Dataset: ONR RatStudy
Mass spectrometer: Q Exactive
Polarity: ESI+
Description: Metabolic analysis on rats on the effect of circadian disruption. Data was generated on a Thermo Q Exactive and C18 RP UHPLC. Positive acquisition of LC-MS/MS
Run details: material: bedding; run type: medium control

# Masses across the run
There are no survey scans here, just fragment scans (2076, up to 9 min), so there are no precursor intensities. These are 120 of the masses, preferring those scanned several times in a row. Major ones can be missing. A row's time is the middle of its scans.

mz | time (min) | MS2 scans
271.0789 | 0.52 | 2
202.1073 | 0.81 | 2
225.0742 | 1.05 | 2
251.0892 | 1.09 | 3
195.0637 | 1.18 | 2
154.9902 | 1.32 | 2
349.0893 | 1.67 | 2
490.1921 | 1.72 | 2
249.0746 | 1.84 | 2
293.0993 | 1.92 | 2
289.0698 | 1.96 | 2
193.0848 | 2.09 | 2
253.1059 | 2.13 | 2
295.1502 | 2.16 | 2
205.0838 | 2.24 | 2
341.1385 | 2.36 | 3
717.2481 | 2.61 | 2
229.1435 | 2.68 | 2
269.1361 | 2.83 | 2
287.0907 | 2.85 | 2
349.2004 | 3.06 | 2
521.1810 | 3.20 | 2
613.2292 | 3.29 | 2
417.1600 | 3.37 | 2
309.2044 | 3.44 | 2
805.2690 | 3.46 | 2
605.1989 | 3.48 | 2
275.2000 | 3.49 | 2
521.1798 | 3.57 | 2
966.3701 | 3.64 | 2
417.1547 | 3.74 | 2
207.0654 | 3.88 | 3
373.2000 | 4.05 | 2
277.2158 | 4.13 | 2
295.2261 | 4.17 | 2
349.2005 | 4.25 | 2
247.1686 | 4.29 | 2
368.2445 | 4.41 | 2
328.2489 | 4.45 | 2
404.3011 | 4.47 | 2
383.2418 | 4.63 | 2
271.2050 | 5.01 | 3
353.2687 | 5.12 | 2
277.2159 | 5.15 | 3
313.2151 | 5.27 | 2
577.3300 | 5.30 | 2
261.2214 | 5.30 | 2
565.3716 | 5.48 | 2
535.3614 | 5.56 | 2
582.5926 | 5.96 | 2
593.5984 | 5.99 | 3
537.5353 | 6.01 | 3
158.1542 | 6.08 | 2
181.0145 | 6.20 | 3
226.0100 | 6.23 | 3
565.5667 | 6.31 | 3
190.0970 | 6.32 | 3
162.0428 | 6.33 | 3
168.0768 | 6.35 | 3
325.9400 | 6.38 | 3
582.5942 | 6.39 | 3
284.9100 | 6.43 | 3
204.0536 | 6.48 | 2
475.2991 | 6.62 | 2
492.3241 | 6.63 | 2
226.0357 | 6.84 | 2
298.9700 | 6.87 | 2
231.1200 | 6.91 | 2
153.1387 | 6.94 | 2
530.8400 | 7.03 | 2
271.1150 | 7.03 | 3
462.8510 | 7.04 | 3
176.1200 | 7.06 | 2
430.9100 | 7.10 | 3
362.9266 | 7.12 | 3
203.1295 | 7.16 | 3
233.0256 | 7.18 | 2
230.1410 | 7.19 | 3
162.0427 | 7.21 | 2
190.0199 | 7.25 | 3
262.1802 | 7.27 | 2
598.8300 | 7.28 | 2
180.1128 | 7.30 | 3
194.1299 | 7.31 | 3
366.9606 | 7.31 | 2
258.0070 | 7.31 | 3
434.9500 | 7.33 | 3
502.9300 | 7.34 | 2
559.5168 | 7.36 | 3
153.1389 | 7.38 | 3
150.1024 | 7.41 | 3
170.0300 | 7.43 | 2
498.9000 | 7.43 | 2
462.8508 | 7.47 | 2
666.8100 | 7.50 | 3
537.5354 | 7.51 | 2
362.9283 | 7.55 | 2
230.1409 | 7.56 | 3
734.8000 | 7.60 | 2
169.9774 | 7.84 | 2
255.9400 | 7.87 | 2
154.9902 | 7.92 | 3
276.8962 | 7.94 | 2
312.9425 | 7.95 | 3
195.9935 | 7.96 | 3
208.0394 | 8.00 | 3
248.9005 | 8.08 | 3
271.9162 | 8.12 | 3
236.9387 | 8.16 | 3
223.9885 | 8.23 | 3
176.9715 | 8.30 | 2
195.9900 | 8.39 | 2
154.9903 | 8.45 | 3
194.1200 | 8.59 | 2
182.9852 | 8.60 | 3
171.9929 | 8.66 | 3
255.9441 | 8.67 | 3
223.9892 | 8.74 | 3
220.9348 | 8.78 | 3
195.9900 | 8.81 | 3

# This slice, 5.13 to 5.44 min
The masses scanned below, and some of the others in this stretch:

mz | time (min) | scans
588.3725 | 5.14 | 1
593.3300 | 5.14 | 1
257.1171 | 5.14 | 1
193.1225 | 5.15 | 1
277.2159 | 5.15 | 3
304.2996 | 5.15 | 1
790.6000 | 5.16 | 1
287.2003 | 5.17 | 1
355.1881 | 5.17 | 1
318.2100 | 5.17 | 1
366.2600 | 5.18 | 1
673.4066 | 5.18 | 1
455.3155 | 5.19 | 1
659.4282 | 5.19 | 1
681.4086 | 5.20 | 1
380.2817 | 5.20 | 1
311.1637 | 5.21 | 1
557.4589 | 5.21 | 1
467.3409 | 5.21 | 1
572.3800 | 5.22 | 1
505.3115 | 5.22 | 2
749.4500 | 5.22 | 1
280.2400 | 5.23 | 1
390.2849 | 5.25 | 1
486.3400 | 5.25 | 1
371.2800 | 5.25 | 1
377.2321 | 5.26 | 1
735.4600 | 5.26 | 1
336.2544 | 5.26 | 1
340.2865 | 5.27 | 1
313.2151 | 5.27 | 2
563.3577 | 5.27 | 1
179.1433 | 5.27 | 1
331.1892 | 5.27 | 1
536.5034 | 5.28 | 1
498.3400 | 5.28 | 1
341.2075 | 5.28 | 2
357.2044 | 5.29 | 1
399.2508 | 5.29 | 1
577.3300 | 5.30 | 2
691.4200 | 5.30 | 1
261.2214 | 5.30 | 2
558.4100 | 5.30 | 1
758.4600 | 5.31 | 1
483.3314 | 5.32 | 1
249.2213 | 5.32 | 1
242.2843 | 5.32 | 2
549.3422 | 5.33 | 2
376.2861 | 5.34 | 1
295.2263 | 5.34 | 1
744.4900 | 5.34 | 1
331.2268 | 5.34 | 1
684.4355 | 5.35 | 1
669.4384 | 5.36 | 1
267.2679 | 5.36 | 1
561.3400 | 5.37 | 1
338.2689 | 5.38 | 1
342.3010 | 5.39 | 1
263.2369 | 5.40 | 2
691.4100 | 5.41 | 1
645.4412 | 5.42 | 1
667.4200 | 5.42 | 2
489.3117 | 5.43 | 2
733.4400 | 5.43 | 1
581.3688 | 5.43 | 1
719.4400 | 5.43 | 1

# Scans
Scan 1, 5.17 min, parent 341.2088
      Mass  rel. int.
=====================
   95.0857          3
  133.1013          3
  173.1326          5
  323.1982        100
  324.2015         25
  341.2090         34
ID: Mass differences fit H2O to 323.1982. Fragments: 323.1982 C20H28NaO2+, 173.1326 C13H17+. Likely formula C20H30O3 ([M+Na]+, ion C20H30NaO3+). Estimated probability 0.88.
Candidates for C20H30O3 [M+Na]+, with the chance of each: 12-Hydroxyabietic acid, CC(C)C1=CC2=CCC3C(C)(C(=O)O)CCCC3(C)C2CC1O (0.06); (Ent-7alpha)-7-Hydroxy-8(14),15-pimaradien-19-oic acid, C=CC1(C)C=C2C(O)CC3C(C)(C(=O)O)CCCC3(C)C2CC1 (0.06); none of these (0.88)

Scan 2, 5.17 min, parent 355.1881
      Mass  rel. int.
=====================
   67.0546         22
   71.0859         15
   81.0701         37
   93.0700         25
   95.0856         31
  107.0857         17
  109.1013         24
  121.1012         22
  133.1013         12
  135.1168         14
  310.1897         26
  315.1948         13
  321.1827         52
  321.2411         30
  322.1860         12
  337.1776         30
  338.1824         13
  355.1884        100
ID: Mass differences fit H2O to 337.1776. Assigned product ions: 95.0856 C7H11+, 81.0701 C6H9+. Likely formula C20H28O4 ([M+Na]+, ion C20H28NaO4+). Estimated probability 0.93.
Candidates for C20H28O4 [M+Na]+, with the chance of each: CC(C)c1ccc2c(c1)C(OO)CC1C(C)(C(=O)O)CCCC21C (0.18); CC1=CC2OC(=O)C(C)=C2CCC(C)=CCCC(C)(OO)C=CC1 (in silico) (0.03); CC(C)(OO)c1ccc2c(c1)CCC1C(C)(C(=O)O)CCCC21C (0.03); C=C1CCC=C(C)CCC2=C(C)C(=O)OC2C=C(C)CCC1OO (in silico) (0.03); none of these (0.73)

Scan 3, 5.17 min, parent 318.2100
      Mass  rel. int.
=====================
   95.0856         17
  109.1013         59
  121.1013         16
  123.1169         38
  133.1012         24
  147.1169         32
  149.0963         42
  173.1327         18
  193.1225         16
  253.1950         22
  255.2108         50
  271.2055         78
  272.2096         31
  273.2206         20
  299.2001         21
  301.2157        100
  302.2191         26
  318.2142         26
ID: Low-mass fragments fit 123.1169 C9H15+, 109.1013 C8H13+, 95.0856 C7H11+. Formula: undetermined. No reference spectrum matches.

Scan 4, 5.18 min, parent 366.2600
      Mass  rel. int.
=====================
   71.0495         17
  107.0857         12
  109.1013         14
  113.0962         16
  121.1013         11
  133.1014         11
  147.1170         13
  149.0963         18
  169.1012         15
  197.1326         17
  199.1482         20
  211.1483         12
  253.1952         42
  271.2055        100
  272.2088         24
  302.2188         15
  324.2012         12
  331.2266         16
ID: Ion formula probably C19H37NNaO4+. Another ion of the same compound would help confirm this. Estimated probability 0.86.

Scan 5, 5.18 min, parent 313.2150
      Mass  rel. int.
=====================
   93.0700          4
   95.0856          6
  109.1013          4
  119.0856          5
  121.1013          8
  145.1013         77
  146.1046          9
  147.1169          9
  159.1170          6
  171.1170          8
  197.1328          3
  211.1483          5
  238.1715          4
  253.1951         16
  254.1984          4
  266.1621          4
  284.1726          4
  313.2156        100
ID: The ion is C21H29O2+. Estimated probability 0.99.

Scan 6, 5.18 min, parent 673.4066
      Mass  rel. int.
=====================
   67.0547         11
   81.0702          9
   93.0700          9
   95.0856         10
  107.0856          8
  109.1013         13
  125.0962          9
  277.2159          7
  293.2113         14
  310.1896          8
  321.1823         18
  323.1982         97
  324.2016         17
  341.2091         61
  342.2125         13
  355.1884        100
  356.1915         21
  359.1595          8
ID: Peaks explained: 323.1982 C20H28NaO2+, 321.1823 C20H26NaO2+, 293.2113 C18H29O3+, 109.1013 C8H13+. Ion formula probably C40H58NaO7+. Estimated probability 0.73.

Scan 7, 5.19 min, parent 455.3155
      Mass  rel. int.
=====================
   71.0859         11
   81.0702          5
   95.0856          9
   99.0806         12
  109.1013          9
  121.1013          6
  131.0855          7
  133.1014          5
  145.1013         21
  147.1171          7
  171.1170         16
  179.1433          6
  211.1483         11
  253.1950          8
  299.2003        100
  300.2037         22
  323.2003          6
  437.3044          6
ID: Fragment formulas: 299.2003 C20H27O2+, 171.1170 C13H15+, 145.1013 C11H13+. Ion formula probably C29H43O4+. Estimated probability 0.57.

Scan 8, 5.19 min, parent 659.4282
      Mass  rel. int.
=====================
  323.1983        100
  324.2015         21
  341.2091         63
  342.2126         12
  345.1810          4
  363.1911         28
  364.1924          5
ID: Likely formula C20H30O3 ([2M+Na]+, ion C40H60NaO6+). Another ion of the same compound would help confirm this. Estimated probability 0.91.

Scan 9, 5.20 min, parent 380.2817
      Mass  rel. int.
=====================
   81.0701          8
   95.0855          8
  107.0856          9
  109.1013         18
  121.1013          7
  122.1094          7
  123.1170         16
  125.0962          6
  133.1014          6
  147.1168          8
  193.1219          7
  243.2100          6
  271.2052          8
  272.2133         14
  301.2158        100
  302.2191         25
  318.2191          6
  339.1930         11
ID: Assigned product ions: 301.2158 C20H29O2+, 123.1170 C9H15+, 109.1013 C8H13+. Likely formula C22H34O4 ([M+NH4]+, ion C22H38NO4+). Estimated probability 0.81. Class: Prenol lipids.

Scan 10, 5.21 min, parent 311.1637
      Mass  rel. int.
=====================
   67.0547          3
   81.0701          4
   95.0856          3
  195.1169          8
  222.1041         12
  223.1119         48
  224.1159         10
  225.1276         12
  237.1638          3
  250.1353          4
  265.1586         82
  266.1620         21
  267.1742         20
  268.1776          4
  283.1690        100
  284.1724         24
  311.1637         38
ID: Assigned ions: 283.1690 C19H23O2+, 265.1586 C19H21O+. The ion is C20H23O3+. Estimated probability 0.97.

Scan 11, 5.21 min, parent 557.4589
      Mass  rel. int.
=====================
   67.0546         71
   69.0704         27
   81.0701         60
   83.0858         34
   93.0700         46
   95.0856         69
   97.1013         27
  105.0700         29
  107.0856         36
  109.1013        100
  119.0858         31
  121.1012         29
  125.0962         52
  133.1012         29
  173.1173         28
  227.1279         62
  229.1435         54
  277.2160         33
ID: Ion formula probably C36H61O4+. This scan alone may not settle the call. Estimated probability 0.89.

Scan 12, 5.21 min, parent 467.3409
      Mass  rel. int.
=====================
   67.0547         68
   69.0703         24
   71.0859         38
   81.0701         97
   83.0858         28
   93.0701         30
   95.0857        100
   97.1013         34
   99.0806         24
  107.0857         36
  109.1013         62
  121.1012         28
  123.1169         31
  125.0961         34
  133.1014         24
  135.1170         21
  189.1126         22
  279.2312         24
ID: Ion formula probably C27H48NO3S+. The selected precursor is its M+1 isotope peak. Estimated probability 0.54.

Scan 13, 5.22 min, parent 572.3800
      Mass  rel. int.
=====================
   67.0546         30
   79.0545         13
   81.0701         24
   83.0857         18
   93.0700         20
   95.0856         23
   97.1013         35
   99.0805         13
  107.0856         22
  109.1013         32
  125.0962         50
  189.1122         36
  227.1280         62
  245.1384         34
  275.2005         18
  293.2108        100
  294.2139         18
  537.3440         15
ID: Mass differences fit H2O + NH3 to 537.3440. Low-mass fragments fit 109.1013 C8H13+, 97.1013 C7H13+, 95.0856 C7H11+, 81.0701 C6H9+, 67.0546 C5H7+. Tentative formulas, best first: C30H54NO9+ 0.39. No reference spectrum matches.

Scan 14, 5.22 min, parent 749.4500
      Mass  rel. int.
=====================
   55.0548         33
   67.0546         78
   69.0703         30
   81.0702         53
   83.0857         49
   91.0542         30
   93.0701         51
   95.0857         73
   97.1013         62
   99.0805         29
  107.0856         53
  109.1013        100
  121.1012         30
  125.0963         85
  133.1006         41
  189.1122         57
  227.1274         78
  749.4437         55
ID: Low-mass fragments fit 109.1013 C8H13+, 97.1013 C7H13+, 95.0857 C7H11+, 81.0702 C6H9+, 67.0546 C5H7+. Tentative formulas, best first: C41H65O12+ 0.13. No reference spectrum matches.

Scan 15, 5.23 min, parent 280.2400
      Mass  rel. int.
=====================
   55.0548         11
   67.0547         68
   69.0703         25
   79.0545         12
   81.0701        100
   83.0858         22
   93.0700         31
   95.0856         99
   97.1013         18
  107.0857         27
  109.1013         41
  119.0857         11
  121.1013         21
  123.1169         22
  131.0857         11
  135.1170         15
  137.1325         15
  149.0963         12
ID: Low-mass fragments fit 109.1013 C8H13+, 95.0856 C7H11+, 93.0700 C7H9+, 81.0701 C6H9+, 67.0547 C5H7+. Formula: undetermined. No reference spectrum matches.

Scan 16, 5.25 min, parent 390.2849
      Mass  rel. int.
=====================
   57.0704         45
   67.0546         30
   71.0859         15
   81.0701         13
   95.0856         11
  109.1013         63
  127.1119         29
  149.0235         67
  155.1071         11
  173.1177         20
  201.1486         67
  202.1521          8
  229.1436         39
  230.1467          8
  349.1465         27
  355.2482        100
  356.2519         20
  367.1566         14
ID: Mass differences fit H2O + NH3 to 355.2482. Assigned ions: 355.2482 C20H35O5+, 201.1486 C11H21O3+, 149.0235 C8H5O3+. Ion formula probably C20H40NO6+.

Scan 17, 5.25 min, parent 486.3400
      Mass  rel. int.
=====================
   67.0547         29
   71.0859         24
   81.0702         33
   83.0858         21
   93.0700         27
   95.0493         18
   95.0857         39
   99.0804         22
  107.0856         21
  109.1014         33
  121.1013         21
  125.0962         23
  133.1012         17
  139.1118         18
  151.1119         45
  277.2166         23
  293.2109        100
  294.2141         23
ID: Low-mass fragments fit 109.1014 C8H13+, 95.0857 C7H11+, 93.0700 C7H9+, 81.0702 C6H9+, 67.0547 C5H7+. Tentative formulas, best first: C26H48NO7+ 0.13. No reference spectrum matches.

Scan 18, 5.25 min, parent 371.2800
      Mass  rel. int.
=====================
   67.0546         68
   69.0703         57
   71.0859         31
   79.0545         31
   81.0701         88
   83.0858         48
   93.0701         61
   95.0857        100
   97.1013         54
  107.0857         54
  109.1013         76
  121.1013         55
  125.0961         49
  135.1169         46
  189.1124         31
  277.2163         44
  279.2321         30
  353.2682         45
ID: Mass differences fit H2O to 353.2682. Assigned product ions: 109.1013 C8H13+, 95.0857 C7H11+, 93.0701 C7H9+, 81.0701 C6H9+, 69.0703 C5H9+, 67.0546 C5H7+. The ion is C21H39O5+. Estimated probability 0.99.

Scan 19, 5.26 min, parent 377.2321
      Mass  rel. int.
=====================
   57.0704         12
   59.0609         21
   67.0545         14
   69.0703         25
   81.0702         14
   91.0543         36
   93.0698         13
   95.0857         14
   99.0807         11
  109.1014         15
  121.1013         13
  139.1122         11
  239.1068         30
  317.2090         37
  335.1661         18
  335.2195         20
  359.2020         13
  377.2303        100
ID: Ion formula probably C22H33O5+. This spectrum alone may not be enough to confirm it. Estimated probability 0.59.

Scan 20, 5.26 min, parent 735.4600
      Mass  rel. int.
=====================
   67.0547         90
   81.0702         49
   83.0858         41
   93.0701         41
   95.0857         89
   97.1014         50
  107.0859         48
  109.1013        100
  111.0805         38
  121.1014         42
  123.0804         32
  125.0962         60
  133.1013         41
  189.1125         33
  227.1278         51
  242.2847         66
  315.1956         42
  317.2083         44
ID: Low-mass fragments fit 109.1013 C8H13+, 97.1014 C7H13+, 95.0857 C7H11+, 81.0702 C6H9+, 67.0547 C5H7+. Formula: undetermined. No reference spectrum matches.

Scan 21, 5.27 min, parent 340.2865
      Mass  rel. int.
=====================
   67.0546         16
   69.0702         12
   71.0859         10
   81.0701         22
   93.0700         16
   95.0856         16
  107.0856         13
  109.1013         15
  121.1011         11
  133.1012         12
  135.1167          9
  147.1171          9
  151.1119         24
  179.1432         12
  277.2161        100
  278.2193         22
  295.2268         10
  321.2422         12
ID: Peaks explained: 277.2161 C18H29O2+, 151.1119 C10H15O+, 81.0701 C6H9+, 67.0546 C5H7+. The ion is C20H38NO3+. Estimated probability 0.99.

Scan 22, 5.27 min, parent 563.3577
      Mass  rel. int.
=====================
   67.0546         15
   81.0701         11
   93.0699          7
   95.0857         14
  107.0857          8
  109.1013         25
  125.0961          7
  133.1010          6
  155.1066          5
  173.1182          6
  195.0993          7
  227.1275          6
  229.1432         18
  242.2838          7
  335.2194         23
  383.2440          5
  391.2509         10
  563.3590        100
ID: Peaks explained: 229.1432 C12H21O4+, 109.1013 C8H13+, 67.0546 C5H7+. Ion formula probably C32H51O8+. Estimated probability 0.55.

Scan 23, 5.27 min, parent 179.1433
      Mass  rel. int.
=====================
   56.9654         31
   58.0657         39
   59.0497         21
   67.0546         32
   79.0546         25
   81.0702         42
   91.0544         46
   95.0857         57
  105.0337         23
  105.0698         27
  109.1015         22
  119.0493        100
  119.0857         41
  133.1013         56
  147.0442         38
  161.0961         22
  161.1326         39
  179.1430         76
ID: Mass differences fit H2O to 161.1326, C2H6O to 133.1013. Assigned ions: 133.1013 C10H13+, 95.0857 C7H11+, 91.0544 C7H7+, 81.0702 C6H9+. The ion is C12H19O+. Estimated probability 1.00.

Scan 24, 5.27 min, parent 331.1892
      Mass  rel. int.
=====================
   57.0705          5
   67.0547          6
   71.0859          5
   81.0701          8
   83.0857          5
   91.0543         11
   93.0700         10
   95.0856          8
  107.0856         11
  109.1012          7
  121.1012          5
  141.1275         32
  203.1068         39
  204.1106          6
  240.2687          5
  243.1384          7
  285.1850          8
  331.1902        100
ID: Mass differences fit CH2O2 to 285.1850. Fragments: 203.1068 C13H15O2+, 141.1275 C9H17O+, 107.0856 C8H11+, 93.0700 C7H9+, 91.0543 C7H7+, 81.0701 C6H9+. Ion formula probably C20H27O4+. Estimated probability 0.83.

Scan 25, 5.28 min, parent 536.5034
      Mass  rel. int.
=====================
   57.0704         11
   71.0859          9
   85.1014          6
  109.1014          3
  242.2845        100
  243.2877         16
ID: Tentative formulas, best first: C34H66NO3+ 0.56. Top candidate: [M+H]+ of C34H65NO3. Assuming C34H66NO3+: fragments: 242.2845 C16H36N+, 57.0704 C4H9+. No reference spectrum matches.

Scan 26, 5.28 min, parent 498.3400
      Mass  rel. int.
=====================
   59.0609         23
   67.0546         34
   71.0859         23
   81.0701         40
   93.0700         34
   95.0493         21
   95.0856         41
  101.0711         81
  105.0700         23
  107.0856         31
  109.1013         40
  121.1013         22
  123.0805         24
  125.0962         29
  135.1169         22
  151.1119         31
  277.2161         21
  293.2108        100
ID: Low-mass fragments fit 109.1013 C8H13+, 101.0711 C4H9N2O+, 95.0856 C7H11+, 81.0701 C6H9+, 67.0546 C5H7+. Formula: undetermined. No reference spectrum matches.

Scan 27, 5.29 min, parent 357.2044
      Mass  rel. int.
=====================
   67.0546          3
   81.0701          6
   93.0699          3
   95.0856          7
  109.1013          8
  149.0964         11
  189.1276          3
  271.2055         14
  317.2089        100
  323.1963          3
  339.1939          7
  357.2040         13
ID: Mass differences fit C3H2O3 to 271.2055. Fragments: 271.2055 C19H27O+, 149.0964 C10H13O+, 109.1013 C8H13+, 95.0856 C7H11+. Likely formula C20H30O4 ([M+Na]+, ion C20H30NaO4+). Estimated probability 0.84.

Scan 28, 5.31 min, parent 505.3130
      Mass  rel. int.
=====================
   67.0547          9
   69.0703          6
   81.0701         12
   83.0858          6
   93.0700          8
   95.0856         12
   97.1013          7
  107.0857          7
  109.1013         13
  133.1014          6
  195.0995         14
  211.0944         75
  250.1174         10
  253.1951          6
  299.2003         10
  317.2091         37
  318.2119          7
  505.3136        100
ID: Fragment formulas: 211.0944 C9H16NaO4+, 195.0995 C9H16NaO3+, 109.1013 C8H13+. Likely formula C27H46O7 ([M+Na]+, ion C27H46NaO7+). Estimated probability 0.76.

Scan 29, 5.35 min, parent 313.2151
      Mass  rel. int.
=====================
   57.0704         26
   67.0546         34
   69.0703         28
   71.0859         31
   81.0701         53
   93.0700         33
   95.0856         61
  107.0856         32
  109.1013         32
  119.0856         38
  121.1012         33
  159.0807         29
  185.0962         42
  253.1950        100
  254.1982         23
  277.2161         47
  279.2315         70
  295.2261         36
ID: Mass differences fit C2H4O2 to 253.1950. Ion formula probably C21H29O2+. This scan alone may not settle the call. Estimated probability 0.77.

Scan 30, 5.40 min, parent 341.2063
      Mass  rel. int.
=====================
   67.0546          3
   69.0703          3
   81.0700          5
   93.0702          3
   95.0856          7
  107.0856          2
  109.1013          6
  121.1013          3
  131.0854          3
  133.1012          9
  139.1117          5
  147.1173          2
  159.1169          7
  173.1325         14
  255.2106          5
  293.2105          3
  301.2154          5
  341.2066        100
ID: Ion formula probably C20H30NaO3+. Another ion of the same compound would help confirm this. Estimated probability 0.53.

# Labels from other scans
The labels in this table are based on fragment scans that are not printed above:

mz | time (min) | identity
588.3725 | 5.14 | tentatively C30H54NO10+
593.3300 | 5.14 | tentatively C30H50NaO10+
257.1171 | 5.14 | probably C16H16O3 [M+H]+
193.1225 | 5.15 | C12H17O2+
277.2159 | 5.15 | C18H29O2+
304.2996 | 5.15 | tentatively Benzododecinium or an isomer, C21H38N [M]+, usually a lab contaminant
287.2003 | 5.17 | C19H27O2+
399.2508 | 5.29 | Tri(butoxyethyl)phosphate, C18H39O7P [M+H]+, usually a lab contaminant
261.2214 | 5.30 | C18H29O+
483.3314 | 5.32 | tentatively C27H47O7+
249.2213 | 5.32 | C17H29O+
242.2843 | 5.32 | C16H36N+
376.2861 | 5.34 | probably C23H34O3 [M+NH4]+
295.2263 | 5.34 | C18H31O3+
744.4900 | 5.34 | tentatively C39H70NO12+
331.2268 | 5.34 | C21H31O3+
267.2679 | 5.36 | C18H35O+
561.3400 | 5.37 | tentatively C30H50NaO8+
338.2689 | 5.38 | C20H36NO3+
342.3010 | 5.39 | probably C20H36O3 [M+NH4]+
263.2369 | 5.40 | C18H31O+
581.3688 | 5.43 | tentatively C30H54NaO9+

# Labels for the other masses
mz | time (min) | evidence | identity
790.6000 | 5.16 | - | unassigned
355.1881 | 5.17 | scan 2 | probably C20H28O4 [M+Na]+
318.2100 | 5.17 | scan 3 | unassigned
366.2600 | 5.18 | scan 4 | tentatively C19H37NNaO4+
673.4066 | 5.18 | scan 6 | tentatively C40H58NaO7+
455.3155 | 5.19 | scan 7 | tentatively C29H43O4+
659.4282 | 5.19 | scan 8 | probably C20H30O3 [2M+Na]+
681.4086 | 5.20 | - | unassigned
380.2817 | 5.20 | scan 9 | probably C22H34O4 [M+NH4]+
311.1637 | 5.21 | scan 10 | C20H23O3+
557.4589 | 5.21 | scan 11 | tentatively C36H61O4+
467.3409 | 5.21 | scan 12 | perhaps an isotope peak of C27H48NO3S+
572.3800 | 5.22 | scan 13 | unassigned
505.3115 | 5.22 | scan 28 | probably C27H46O7 [M+Na]+
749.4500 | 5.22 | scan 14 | unassigned
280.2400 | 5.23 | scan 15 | unassigned
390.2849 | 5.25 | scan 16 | tentatively C20H40NO6+
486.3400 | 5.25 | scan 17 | unassigned
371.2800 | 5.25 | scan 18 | C21H39O5+
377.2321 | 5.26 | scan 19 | tentatively C22H33O5+
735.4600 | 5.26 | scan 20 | unassigned
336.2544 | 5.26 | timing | probably [M+NH4]+ of the molecule that gives 341.2075 (C20H30O3)
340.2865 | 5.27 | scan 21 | C20H38NO3+
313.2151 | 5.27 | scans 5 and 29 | C21H29O2+
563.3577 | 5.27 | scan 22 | tentatively C32H51O8+
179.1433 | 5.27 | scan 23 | C12H19O+
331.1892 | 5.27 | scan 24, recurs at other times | tentatively C20H27O4+ (perhaps background, or a peak's tail)
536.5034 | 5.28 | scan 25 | unassigned
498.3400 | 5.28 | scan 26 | unassigned
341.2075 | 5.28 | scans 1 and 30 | probably C20H30O3 [M+Na]+
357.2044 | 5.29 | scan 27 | probably C20H30O4 [M+Na]+
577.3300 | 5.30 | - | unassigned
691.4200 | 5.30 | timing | probably [2M+Na]+ of the molecule that gives 357.2044 (C20H30O4)
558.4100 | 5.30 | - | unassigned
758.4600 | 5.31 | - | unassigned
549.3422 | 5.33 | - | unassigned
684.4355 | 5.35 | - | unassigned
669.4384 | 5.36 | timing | probably [2M+H]+ of the molecule that gives 357.2044 (C20H30O4)
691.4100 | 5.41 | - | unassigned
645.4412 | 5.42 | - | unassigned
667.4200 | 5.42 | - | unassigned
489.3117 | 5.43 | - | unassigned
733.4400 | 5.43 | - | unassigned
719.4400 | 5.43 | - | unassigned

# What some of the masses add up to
- At 5.28 min, 2 masses probably come from one molecule, C20H30O3: 341.2075 [M+Na]+ and 336.2544 [M+NH4]+.
- At 5.29 min, 3 masses probably come from one molecule, C20H30O4: 357.2044 [M+Na]+, 669.4384 [2M+H]+ and 691.4200 [2M+Na]+.